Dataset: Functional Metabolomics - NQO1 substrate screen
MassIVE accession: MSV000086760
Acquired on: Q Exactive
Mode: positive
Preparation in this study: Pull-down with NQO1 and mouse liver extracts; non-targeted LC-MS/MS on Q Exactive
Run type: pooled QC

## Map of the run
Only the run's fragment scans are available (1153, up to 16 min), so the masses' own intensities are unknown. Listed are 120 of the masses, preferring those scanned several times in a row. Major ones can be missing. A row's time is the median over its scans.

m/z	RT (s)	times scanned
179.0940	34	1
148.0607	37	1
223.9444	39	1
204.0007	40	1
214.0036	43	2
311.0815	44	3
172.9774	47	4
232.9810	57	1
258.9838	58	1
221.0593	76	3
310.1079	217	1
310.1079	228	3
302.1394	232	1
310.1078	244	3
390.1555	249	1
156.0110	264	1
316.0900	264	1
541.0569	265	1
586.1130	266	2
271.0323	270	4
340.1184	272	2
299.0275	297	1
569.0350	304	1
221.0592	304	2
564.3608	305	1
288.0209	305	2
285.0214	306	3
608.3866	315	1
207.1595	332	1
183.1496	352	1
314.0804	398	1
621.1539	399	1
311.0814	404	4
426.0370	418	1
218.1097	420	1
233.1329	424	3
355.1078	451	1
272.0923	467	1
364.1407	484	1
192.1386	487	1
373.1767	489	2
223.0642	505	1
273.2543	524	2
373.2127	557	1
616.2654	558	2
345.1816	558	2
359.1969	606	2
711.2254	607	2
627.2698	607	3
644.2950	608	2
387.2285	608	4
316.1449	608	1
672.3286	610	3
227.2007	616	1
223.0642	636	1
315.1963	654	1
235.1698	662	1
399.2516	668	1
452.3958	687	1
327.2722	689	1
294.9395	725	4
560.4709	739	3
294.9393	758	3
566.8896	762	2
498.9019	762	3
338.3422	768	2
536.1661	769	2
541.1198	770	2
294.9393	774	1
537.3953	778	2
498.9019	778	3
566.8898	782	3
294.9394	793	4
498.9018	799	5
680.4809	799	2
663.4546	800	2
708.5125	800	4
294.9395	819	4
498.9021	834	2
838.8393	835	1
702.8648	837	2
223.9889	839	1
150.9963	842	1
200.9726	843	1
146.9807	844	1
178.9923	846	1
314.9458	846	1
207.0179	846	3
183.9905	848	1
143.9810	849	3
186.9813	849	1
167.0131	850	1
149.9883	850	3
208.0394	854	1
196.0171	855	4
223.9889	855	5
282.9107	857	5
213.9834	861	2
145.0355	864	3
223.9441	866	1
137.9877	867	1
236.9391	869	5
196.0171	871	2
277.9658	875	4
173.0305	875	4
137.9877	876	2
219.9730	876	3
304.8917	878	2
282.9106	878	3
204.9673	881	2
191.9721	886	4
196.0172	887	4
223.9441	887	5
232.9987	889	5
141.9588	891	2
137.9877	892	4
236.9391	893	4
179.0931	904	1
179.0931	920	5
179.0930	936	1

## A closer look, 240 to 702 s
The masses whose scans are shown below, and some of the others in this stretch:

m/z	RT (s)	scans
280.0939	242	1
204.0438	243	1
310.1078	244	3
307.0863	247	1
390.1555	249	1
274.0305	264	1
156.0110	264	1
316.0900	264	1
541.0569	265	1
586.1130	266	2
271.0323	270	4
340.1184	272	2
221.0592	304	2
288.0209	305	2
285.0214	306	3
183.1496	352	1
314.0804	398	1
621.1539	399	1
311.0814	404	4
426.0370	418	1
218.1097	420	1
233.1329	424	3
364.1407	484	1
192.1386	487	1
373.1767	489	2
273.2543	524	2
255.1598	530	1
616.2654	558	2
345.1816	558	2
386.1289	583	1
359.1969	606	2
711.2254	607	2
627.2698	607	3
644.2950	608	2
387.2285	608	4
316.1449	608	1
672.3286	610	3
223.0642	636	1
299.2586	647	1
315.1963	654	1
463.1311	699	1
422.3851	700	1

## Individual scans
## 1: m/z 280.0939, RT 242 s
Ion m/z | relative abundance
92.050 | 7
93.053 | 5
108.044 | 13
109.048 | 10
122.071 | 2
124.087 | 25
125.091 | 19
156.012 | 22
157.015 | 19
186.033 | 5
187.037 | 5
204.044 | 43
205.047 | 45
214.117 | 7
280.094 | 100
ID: No confident formula. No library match.

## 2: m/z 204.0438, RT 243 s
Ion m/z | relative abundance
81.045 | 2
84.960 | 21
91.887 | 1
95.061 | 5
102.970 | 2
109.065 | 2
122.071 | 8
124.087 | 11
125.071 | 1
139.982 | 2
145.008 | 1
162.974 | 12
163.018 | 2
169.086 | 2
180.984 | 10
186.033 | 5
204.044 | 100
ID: Neutral losses: H2O to 186.033, SO3 to 124.087. Tentative composition C6H10N3O3S+. This spectrum alone may not be enough to confirm it.

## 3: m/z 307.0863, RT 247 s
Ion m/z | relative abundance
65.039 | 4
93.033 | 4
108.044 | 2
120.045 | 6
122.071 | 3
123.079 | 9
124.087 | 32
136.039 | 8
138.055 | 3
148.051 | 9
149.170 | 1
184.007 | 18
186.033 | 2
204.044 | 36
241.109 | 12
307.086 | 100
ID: Fragment formulas: 241.109 C13H13N4O+, 204.044 C6H10N3O3S+, 184.007 C7H6NO3S+, 148.051 C7H6N3O+, 136.039 C7H6NO2+, 124.087 C6H10N3+. [M+H]+ of C13H14N4O3S, probably Cc1cc(C)nc(NS(=O)(=O)c2ccc(NC=O)cc2)n1. Class: Benzene and substituted derivatives.
Ranked candidates for C13H14N4O3S [M+H]+: Cc1cc(C)nc(NS(=O)(=O)c2ccc(NC=O)cc2)n1, p=0.73; not listed, p=0.27

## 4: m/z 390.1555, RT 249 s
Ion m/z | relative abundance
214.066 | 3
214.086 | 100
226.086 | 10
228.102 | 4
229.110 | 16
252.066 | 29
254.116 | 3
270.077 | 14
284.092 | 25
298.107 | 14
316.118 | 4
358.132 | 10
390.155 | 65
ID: Fragments: 284.092 C16H14NO4+, 214.086 C13H12NO2+. C20H24NO7+; most likely C20H23NO7 as [M+H]+. No structure assigned.

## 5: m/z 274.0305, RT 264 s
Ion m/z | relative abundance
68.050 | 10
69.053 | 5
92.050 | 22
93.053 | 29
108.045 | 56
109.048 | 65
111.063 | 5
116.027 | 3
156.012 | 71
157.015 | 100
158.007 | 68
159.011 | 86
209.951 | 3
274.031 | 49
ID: No confident formula. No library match.

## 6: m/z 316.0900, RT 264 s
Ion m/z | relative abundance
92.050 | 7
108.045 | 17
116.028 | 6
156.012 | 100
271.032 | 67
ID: Neutral losses: C2H7N to 271.032. No confident formula. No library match.

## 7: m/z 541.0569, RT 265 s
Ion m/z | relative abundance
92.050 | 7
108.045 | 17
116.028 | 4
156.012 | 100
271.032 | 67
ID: The ion at 271.032 would be the monomer if this is a proton-bound dimer. No confident formula. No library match.

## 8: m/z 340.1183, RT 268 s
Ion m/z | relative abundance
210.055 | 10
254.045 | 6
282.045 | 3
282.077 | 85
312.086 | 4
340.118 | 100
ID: Tentative composition C19H18NO5+.

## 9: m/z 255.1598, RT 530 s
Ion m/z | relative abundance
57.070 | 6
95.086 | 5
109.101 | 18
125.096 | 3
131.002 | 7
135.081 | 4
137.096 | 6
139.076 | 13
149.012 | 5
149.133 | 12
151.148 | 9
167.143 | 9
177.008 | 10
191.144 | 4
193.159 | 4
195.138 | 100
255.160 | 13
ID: C14H23O4+; most likely C14H22O4 as [M+H]+. No structure assigned.

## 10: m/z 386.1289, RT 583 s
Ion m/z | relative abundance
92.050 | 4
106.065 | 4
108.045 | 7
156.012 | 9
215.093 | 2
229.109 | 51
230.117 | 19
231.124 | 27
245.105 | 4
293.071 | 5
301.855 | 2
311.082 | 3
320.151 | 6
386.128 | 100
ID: Assigned ions: 231.124 C12H15N4O+, 229.109 C12H13N4O+. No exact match. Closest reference: Sulfapyrazole, Cc1cc(NS(=O)(=O)c2ccc(N)cc2)n(-c2ccccc2)n1 ([M+H]+ 329.1067), shifted by +57.0215 (+C2H3NO). So [M+H]+ of C18H19N5O3S. Treat the relationship as a lead only.

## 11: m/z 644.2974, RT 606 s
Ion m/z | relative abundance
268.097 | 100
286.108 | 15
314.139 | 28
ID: Composition C36H42N3O8+; not identified further. This ion alone may not settle the call.

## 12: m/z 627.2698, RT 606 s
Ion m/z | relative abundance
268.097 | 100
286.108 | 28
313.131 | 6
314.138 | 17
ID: Composition C36H39N2O8+; not identified further. Class: Coumarins and derivatives.

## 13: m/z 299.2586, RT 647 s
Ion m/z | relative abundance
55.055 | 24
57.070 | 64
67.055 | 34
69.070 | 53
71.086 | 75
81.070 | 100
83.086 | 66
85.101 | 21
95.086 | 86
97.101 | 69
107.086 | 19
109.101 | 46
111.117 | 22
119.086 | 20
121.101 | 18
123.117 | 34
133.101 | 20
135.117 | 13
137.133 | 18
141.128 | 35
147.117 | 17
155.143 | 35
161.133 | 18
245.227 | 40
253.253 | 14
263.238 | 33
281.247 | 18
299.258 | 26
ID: C18H35O3+; most likely C18H34O3 as [M+H]+. No structure assigned. Class: Fatty Acyls.
Ranked candidates for C18H34O3 [M+H]+: 9-Oxooctadecanoic acid, CCCCCCCCCC(=O)CCCCCCCC(=O)O, p=0.46; 10-Oxooctadecanoic acid, CCCCCCCCC(=O)CCCCCCCCC(=O)O, p=0.05; FA 18:1+1O, CCCCCCCCC1OC1CCCCCCCC(=O)O, p=0.04; not listed, p=0.45

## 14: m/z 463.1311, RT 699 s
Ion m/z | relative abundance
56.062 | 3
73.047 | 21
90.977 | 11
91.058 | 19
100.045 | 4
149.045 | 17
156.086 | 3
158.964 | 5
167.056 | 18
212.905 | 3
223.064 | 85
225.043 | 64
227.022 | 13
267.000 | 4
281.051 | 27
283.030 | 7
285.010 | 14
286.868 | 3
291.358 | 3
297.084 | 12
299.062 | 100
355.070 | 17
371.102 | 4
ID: [M+H-2H2O]+ of C23H25F3N2O5S; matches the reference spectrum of CC1CN(c2ccc(OC(F)(F)F)cc2)CC(C)N1S(=O)(=O)c1cccc2c1CC(C(=O)O)C2.

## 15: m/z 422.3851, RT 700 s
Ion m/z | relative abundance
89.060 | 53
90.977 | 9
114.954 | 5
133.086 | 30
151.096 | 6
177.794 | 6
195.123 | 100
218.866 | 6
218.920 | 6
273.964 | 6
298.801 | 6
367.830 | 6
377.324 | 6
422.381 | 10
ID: C23H52NO5+; most likely C23H48O5 as [M+NH4]+. No structure assigned.
Ranked candidates for C23H48O5 [M+NH4]+: 2-[2-[2-(2-pentadecoxyethoxy)ethoxy]ethoxy]ethanol, CCCCCCCCCCCCCCCOCCOCCOCCOCCO, p=0.48; not listed, p=0.52

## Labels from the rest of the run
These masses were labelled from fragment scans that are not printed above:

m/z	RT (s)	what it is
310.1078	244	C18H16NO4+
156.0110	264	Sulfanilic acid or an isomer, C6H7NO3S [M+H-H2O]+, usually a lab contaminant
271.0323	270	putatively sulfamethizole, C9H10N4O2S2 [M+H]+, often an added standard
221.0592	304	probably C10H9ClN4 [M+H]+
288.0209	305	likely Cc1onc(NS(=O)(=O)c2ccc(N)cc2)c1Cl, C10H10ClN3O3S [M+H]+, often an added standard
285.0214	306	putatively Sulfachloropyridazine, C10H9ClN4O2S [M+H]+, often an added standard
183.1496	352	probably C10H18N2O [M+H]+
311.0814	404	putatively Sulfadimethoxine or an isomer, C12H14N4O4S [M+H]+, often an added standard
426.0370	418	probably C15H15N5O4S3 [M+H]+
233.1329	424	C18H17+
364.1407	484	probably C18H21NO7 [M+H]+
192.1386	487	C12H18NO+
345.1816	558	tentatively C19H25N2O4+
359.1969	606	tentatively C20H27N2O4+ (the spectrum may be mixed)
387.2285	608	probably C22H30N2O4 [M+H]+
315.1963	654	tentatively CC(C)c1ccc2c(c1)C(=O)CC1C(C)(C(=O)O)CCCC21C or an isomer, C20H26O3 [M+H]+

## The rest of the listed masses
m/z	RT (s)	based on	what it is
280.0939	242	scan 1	unlabelled
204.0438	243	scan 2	tentatively C6H10N3O3S+
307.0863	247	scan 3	likely Cc1cc(C)nc(NS(=O)(=O)c2ccc(NC=O)cc2)n1, C13H14N4O3S [M+H]+
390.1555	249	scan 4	probably C20H23NO7 [M+H]+
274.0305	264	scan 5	unlabelled
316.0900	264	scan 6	unlabelled
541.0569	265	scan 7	unlabelled
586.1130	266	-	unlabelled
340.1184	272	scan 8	tentatively C19H18NO5+
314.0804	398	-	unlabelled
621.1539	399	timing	probably [2M+H]+ of the molecule that gives 311.0814 (putatively Sulfadimethoxine or an isomer), often an added standard
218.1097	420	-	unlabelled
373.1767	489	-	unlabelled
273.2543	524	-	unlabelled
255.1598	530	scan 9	probably C14H22O4 [M+H]+
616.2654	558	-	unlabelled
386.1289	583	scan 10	probably C18H19N5O3S [M+H]+
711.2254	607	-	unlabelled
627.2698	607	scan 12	C36H39N2O8+
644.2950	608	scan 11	probably C36H42N3O8+
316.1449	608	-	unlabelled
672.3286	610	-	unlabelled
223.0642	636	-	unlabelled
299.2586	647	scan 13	probably C18H34O3 [M+H]+
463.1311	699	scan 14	putatively CC1CN(c2ccc(OC(F)(F)F)cc2)CC(C)N1S(=O)(=O)c1cccc2c1CC(C(=O)O)C2, C23H25F3N2O5S [M+H-2H2O]+
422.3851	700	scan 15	probably C23H48O5 [M+NH4]+

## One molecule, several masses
- At 404 s, 2 masses probably come from one molecule, putatively Sulfadimethoxine or an isomer (C12H14N4O4S), often an added standard: 311.0814 [M+H]+ and 621.1539 [2M+H]+.